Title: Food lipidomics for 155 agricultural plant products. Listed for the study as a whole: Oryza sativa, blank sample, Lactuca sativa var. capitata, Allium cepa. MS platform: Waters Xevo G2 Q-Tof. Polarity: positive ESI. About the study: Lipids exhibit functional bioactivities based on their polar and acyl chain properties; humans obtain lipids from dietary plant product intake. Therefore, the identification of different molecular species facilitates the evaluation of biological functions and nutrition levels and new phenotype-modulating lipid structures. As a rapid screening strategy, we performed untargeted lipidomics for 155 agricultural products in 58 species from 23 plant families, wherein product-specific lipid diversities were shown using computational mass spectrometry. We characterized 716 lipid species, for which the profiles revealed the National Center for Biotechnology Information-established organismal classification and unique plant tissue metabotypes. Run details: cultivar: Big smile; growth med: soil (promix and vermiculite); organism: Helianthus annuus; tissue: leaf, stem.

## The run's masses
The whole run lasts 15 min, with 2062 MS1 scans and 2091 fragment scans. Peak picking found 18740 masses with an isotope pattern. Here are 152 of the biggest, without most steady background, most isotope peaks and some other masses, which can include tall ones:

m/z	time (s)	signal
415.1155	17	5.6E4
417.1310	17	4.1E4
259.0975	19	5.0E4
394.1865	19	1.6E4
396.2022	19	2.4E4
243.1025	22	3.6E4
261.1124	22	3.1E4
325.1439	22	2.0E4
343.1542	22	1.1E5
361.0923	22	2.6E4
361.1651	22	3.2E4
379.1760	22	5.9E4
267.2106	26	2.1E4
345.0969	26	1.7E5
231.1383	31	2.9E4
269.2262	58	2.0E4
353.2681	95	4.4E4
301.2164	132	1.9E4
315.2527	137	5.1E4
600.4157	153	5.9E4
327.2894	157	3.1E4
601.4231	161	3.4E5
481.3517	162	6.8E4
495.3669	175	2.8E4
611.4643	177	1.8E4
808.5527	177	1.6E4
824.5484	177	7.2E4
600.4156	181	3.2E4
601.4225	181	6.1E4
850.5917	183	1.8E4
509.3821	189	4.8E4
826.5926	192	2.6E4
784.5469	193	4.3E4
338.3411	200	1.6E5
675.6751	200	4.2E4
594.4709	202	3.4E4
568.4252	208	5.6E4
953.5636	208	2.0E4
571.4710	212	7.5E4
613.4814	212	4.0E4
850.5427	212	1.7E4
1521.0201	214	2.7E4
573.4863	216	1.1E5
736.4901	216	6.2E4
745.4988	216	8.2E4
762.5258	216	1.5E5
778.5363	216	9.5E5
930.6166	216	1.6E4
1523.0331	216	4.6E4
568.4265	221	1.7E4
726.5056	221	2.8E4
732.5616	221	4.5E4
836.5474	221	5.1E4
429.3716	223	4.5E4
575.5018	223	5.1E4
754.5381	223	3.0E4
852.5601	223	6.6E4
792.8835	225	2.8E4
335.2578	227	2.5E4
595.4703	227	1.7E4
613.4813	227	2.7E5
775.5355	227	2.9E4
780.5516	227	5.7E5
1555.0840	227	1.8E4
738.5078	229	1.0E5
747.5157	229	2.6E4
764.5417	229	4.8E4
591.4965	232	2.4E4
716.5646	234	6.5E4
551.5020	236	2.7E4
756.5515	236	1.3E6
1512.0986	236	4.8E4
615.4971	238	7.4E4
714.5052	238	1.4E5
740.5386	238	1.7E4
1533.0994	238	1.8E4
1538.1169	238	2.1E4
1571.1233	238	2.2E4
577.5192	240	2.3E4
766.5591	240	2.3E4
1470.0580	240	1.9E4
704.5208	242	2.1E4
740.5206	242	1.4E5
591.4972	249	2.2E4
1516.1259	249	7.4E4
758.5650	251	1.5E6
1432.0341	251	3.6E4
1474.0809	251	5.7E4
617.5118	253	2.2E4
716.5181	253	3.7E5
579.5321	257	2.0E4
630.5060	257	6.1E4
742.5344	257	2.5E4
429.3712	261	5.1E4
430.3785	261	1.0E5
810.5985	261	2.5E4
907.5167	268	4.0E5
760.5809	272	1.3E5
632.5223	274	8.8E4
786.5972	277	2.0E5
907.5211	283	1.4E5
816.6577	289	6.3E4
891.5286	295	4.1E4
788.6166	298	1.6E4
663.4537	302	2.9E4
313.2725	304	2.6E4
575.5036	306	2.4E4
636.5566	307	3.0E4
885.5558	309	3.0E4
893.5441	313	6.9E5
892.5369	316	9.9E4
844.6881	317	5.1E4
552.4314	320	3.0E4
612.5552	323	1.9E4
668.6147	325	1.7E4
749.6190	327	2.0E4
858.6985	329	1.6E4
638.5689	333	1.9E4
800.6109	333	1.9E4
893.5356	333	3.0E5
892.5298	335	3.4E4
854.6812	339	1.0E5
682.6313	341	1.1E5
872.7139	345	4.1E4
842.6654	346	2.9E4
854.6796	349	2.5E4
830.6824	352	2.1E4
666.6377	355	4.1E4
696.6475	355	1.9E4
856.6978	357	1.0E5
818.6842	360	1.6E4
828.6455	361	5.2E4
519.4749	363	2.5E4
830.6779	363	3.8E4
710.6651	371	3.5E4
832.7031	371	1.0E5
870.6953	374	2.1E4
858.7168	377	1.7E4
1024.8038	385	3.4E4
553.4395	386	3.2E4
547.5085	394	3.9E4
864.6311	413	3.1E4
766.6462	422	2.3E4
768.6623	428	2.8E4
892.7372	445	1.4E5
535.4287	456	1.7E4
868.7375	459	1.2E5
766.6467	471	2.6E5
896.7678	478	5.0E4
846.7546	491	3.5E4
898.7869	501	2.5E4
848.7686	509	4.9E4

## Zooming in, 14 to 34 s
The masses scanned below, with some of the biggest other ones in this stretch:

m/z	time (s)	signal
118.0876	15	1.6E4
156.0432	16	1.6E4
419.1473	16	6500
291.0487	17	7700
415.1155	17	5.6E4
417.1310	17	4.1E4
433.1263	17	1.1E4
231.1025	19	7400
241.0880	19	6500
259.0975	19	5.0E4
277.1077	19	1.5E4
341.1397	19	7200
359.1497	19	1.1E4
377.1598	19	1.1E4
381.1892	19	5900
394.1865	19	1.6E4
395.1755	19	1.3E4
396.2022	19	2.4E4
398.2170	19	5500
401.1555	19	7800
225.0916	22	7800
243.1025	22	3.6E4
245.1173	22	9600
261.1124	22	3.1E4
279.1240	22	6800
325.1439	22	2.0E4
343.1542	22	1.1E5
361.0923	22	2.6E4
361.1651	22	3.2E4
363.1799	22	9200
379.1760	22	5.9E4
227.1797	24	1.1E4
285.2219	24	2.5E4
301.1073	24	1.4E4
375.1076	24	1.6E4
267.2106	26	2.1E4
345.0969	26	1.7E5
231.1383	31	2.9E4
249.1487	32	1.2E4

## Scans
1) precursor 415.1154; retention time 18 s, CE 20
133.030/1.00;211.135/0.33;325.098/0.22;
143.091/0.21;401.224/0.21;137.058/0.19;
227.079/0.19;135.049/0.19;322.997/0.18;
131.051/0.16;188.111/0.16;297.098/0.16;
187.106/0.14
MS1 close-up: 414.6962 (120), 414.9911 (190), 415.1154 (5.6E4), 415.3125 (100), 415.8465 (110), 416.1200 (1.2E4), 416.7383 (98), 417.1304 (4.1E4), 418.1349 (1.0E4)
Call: Ion formula probably C20H24KO7+. This ion alone may not settle the call. Much of the strong signal is not assigned to this ion.

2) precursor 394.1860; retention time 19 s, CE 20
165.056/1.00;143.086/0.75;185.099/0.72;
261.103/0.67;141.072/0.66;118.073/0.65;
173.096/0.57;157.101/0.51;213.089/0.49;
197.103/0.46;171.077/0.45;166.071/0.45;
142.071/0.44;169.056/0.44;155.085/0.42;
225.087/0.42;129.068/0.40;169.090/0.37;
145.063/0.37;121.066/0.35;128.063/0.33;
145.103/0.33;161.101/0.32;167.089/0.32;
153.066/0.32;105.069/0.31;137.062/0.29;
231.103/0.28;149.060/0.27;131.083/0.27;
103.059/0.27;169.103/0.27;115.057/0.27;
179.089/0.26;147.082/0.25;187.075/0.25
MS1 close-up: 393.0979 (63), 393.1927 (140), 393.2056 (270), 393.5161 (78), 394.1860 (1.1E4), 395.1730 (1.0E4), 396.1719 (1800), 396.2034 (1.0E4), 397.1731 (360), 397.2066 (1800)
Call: Ion formula probably C20H28NO7+.

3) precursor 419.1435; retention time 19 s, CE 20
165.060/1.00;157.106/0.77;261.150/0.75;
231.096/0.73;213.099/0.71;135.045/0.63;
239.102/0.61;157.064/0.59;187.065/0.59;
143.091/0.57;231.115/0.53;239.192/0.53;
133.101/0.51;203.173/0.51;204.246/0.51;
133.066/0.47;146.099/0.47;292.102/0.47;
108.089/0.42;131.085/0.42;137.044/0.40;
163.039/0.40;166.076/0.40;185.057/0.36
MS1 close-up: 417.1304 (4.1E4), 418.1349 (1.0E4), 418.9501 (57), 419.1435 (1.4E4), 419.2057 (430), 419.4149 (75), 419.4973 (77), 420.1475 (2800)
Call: Ion formula probably C20H28KO7+. This ion alone may not settle the call. Much of the strong signal is not assigned to this ion.

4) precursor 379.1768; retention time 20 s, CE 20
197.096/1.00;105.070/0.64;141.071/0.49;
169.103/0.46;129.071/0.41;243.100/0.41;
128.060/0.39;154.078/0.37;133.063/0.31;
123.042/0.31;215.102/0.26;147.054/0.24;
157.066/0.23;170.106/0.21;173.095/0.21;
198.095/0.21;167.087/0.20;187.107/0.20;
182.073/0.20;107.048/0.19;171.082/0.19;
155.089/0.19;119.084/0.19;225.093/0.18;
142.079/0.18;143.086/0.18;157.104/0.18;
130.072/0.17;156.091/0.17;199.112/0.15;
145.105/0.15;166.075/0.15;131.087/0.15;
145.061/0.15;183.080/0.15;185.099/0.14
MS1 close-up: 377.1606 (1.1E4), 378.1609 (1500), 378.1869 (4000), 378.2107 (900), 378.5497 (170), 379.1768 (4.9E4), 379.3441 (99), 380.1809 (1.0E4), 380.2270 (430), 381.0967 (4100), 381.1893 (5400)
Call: Ion C20H27O7+, likely [M+H]+ of C20H26O7; structure open.

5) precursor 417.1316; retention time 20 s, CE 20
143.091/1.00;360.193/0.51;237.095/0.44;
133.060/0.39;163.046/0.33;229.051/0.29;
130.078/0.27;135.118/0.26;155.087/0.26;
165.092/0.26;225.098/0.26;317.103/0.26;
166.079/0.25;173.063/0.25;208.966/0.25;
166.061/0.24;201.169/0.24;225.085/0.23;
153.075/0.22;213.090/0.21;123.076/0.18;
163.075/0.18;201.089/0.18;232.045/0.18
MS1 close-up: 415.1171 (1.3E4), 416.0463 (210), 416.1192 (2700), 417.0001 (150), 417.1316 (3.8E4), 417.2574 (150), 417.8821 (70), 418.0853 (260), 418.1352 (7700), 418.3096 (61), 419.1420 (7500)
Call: Ion formula probably C20H26KO7+. This ion alone may not settle the call. Much of the strong signal is not assigned to this ion.

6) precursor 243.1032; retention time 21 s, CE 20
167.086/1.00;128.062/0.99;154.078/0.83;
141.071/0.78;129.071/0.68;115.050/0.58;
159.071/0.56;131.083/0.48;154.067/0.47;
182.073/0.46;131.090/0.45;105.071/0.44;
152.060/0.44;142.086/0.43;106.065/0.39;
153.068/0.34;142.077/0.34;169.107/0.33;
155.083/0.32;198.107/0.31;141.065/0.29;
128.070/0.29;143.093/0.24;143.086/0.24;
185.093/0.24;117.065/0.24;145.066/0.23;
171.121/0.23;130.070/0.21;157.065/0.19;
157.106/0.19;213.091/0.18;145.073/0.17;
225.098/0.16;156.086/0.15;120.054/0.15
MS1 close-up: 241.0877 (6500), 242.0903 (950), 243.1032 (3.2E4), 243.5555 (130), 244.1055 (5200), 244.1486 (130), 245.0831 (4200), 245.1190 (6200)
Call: Ion formula probably C15H15O3+. A better scan would help confirm this. Much of the strong signal is not assigned to this ion.

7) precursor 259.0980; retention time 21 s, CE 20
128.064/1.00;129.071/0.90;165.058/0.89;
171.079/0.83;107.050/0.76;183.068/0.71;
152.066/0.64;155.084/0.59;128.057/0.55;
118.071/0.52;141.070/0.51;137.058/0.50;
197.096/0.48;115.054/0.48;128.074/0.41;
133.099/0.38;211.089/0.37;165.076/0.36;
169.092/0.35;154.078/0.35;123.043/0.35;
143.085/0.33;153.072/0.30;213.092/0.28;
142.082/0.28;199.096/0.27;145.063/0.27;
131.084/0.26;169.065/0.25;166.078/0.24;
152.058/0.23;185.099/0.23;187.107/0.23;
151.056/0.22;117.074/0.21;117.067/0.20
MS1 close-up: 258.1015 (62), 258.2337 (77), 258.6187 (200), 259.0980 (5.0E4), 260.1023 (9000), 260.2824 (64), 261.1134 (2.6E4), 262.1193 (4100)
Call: The ion is C15H15O4+. A better scan would help confirm this. Much of the strong signal is not assigned to this ion.

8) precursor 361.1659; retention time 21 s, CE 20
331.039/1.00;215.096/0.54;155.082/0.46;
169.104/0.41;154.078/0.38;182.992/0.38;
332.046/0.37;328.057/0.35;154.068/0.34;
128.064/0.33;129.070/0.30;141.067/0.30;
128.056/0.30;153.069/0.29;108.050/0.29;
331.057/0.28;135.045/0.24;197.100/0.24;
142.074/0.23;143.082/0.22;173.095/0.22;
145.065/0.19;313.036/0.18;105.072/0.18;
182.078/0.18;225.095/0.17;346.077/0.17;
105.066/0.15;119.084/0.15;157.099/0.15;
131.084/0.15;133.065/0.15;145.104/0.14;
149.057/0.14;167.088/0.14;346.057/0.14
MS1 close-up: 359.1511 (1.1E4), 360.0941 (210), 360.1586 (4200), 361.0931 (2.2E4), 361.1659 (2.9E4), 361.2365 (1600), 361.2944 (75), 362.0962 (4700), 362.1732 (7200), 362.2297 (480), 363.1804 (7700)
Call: Ion formula probably C20H25O6+. This ion alone may not settle the call. Much of the strong signal is not assigned to this ion.

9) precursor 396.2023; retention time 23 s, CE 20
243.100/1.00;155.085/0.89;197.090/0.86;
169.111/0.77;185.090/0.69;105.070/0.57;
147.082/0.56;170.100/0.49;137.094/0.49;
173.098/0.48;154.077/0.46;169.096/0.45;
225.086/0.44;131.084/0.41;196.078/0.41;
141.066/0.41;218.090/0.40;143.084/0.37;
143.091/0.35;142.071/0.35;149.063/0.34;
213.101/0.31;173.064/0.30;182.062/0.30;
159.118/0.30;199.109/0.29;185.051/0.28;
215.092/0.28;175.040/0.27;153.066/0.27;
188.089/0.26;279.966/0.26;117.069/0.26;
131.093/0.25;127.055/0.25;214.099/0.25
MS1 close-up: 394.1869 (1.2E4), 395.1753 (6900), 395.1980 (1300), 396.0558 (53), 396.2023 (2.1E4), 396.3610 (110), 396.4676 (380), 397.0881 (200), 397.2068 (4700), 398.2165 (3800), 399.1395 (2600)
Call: Ion formula probably C20H30NO7+. This ion alone may not settle the call. Much of the strong signal is not assigned to this ion.

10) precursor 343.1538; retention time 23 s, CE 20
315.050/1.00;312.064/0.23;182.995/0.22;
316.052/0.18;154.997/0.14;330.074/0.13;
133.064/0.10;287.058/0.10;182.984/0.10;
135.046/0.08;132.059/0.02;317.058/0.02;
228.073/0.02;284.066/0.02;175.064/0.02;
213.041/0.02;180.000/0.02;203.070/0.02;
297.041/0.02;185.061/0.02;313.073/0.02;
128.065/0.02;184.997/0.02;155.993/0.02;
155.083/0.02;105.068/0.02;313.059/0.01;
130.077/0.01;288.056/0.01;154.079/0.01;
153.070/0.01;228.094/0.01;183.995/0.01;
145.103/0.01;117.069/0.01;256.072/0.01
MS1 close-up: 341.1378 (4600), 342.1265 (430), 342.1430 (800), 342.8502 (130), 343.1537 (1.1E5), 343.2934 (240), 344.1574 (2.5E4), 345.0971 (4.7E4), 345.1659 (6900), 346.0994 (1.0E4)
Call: Ion formula probably C20H23O5+. A better scan would help confirm this. Much of the strong signal is not assigned to this ion.

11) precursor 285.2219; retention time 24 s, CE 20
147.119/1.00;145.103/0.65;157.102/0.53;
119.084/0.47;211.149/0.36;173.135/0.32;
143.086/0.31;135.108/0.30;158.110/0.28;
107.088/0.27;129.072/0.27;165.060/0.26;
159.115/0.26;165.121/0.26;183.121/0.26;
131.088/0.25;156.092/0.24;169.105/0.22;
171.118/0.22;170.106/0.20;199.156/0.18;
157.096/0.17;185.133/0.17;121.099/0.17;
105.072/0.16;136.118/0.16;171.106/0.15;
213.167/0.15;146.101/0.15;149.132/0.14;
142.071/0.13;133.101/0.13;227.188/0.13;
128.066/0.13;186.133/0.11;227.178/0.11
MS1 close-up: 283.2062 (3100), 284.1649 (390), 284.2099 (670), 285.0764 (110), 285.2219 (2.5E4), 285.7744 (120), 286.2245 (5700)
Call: Ion formula probably C20H29O+. Much of the strong signal is not assigned to this ion.

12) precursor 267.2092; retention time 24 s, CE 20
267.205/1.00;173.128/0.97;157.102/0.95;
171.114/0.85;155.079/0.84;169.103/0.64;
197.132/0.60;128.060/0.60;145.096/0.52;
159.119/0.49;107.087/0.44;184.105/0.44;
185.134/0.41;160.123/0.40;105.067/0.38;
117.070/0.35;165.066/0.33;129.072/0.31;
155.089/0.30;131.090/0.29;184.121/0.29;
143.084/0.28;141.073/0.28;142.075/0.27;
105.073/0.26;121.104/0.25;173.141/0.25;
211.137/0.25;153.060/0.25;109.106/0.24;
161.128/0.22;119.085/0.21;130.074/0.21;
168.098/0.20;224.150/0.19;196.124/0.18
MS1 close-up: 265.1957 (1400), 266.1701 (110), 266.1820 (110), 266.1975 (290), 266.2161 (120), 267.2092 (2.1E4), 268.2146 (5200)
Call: Small ions: 157.102 C12H13+, 107.087 C8H11+. No formula scored well. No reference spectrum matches.

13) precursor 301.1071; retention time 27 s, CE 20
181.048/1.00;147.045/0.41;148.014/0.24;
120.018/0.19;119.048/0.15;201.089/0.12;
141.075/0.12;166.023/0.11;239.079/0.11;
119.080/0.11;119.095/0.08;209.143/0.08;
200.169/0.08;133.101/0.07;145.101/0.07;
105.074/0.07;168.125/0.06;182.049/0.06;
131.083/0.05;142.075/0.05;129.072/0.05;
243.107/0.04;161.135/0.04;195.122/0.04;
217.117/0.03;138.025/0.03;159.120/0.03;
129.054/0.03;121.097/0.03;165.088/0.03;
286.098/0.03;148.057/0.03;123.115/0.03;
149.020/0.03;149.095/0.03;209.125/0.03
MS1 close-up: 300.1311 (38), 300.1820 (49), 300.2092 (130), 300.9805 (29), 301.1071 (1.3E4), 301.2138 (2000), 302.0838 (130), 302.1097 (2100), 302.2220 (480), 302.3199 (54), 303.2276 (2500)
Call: The ion is C17H17O5+.

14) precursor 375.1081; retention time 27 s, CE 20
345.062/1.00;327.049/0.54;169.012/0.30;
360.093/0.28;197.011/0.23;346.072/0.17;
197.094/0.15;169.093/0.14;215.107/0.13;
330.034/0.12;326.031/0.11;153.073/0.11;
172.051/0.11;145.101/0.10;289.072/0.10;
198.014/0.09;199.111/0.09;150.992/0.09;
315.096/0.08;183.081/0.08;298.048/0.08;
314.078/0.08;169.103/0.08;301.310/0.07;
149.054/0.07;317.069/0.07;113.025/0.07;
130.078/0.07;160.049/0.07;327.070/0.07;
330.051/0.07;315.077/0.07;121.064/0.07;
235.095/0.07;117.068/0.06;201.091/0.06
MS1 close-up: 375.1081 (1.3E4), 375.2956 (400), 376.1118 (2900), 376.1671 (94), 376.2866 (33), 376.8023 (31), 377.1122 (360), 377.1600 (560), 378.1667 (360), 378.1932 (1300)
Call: Tentatively skullcapflavone II, COc1cccc(O)c1-c1cc(=O)c2c(O)c(OC)c(OC)c(OC)c2o1 or a related isomer (C19H18O8, [M+H]+). Estimated probability 0.69. Class: Flavonoids.
Assigned peaks:
- m/z 113.025 C5H5O3+
- m/z 121.064 C8H9O+
- m/z 145.101 C11H13+
- m/z 169.012 C7H5O5+
- m/z 183.081 C13H11O+
- m/z 199.111 C14H15O+
- m/z 201.091 C13H13O2+
- m/z 215.107 C14H15O2+
- m/z 235.095 C13H15O4+
- m/z 289.072 C15H13O6+ loss of C4H6O2
- m/z 327.049 C17H11O7+
- m/z 345.062 C17H13O8+ loss of C2H6
Chance of each structure for C19H18O8 [M+H]+:
- skullcapflavone II, COc1cccc(O)c1-c1cc(=O)c2c(O)c(OC)c(OC)c(OC)c2o1, p=10%
- COc1cc(-c2cc(=O)c3c(OC)c(O)c(OC)c(OC)c3o2)ccc1O, p=5%
- 6,2'-dihydroxy-5,7,8,6'-tetramethoxyflavone, COc1cccc(O)c1-c1cc(=O)c2c(OC)c(O)c(OC)c(OC)c2o1, p=4%
- 8-Methoxycirsilineol, COc1cc(-c2cc(=O)c3c(O)c(OC)c(OC)c(OC)c3o2)ccc1O, p=4%
- other, p=77%

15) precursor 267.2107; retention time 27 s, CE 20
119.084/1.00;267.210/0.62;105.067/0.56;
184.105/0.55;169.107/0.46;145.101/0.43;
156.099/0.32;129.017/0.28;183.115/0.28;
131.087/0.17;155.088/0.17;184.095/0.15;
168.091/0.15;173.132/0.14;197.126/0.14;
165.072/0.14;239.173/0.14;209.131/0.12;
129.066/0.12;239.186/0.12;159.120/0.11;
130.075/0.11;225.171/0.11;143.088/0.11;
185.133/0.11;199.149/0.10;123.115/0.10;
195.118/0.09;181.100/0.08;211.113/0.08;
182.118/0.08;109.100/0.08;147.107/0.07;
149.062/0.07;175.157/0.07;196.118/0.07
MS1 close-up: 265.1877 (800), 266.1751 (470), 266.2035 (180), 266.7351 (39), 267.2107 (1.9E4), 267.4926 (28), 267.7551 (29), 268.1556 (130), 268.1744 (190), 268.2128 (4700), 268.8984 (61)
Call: Ion formula probably C20H27+. This ion alone may not settle the call. Much of the strong signal is not assigned to this ion.

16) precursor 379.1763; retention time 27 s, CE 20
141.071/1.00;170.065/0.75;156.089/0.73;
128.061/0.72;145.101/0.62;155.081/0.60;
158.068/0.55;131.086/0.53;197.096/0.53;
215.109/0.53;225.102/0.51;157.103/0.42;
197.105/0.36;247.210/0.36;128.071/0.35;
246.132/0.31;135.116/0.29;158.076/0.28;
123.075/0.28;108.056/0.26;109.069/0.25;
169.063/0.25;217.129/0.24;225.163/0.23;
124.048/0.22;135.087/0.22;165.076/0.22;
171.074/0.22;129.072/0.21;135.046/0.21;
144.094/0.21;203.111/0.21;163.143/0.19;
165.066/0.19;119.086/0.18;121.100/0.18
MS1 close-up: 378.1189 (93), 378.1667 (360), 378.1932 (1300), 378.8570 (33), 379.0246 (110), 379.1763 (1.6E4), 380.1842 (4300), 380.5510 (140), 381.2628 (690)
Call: Ion formula probably C20H27O7+. This ion alone may not settle the call. Much of the strong signal is not assigned to this ion.

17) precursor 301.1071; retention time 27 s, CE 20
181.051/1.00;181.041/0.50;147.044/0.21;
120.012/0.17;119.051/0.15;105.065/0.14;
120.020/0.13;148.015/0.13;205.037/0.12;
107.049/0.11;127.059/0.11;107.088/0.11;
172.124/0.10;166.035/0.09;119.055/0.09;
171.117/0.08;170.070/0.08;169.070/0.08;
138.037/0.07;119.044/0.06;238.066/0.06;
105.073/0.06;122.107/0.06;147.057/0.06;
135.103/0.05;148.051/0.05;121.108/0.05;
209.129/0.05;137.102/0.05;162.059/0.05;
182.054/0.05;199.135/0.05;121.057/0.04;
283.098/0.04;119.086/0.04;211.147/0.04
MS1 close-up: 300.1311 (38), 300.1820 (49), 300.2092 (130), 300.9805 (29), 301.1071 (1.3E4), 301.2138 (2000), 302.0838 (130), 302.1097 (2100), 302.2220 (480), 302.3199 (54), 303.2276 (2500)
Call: [M+H]+ of C17H16O5; best candidate, uncertain: Farrerol, Cc1c(O)c(C)c2c(c1O)C(=O)CC(c1ccc(O)cc1)O2. Estimated probability 0.58.
Assigned peaks:
- m/z 107.049 C7H7O+
- m/z 119.086 C9H11+
- m/z 147.044 C9H7O2+
- m/z 171.117 C13H15+
- m/z 181.051 C9H9O4+
- m/z 283.098 C17H15O4+ loss of H2O
Chance of each structure for C17H16O5 [M+H]+:
- Farrerol, Cc1c(O)c(C)c2c(c1O)C(=O)CC(c1ccc(O)cc1)O2, p=58%
- other, p=42%

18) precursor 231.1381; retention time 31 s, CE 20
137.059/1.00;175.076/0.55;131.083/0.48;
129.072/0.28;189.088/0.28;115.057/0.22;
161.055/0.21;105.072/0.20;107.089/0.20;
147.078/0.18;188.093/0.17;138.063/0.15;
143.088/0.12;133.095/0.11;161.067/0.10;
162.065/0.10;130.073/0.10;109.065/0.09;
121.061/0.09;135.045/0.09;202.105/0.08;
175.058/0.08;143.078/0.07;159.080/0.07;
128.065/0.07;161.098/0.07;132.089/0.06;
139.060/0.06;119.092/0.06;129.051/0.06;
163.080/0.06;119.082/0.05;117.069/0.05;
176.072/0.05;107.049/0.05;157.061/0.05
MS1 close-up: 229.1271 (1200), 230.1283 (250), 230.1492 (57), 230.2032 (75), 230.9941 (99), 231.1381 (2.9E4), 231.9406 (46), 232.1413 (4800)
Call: Ion formula probably C15H19O2+. Much of the strong signal is not assigned to this ion.

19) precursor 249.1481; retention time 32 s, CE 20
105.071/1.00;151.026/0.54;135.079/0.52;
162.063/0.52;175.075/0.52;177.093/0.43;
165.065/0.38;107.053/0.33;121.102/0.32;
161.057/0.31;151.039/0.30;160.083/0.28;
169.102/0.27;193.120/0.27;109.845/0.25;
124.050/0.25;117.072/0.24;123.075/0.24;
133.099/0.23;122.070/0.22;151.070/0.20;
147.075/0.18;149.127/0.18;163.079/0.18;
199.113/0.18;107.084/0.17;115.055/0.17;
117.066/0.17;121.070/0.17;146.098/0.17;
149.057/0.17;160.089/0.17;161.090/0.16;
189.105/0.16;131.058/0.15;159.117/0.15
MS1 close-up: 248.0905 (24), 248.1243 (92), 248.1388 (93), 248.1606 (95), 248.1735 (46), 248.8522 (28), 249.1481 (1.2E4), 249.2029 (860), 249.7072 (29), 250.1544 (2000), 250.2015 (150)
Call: The ion is C15H21O3+. Much of the strong signal is not assigned to this ion.

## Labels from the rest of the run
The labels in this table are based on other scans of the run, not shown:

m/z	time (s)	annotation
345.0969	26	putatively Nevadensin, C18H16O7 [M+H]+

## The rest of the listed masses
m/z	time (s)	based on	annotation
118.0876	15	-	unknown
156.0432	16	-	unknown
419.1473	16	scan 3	tentatively C20H28KO7+ (the spectrum may be mixed), which with 381.1892 and 398.2170 fits [M+K]+ of C20H28O7
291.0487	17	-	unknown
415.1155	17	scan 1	tentatively C20H24KO7+ (the spectrum may be mixed)
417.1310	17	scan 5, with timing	probably [M+K]+ of the molecule that gives 396.2022 (tentatively C20H26O7)
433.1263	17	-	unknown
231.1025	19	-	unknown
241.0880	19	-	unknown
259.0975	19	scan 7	probably C15H15O4+ (the spectrum may be mixed)
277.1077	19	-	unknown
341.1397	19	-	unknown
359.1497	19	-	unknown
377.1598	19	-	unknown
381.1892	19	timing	probably [M+H]+ of the molecule that gives 419.1473 (tentatively C20H28O7)
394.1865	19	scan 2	tentatively C20H28NO7+
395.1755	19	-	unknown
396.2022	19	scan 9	tentatively C20H30NO7+ (the spectrum may be mixed), which with 417.1310 fits [M+NH4]+ of C20H26O7
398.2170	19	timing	probably [M+NH4]+ of the molecule that gives 419.1473 (tentatively C20H28O7)
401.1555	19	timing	probably [M+Na]+ of the molecule that gives 379.1760 (C20H26O7)
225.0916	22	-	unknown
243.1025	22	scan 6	tentatively C15H15O3+ (the spectrum may be mixed)
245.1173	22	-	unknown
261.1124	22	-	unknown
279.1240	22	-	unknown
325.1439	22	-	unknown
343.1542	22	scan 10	tentatively C20H23O5+ (the spectrum may be mixed)
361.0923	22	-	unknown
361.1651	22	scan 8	tentatively C20H25O6+ (the spectrum may be mixed)
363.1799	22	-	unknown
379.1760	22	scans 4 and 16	probably C20H26O7 [M+H]+
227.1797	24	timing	probably an in-source fragment of the molecule that gives 285.2219 (tentatively C20H29O+)
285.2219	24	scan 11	tentatively C20H29O+ (the spectrum may be mixed)
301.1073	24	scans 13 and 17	tentatively Farrerol, C17H16O5 [M+H]+
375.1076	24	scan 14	tentatively skullcapflavone II or an isomer, C19H18O8 [M+H]+
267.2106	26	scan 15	tentatively C20H27+ (the spectrum may be mixed)
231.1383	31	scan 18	tentatively C15H19O2+ (the spectrum may be mixed)
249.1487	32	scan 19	probably C15H21O3+ (the spectrum may be mixed)

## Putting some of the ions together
- At 16 s, 3 masses probably come from one molecule, C20H28O7: 419.1473 [M+K]+, 381.1892 [M+H]+ and 398.2170 [M+NH4]+.
- At 19 s, 2 masses probably come from one molecule, C20H26O7: 396.2022 [M+NH4]+ and 417.1310 [M+K]+.
- At 22 s, 2 masses probably come from one molecule, C20H26O7: 379.1760 [M+H]+ and 401.1555 [M+Na]+.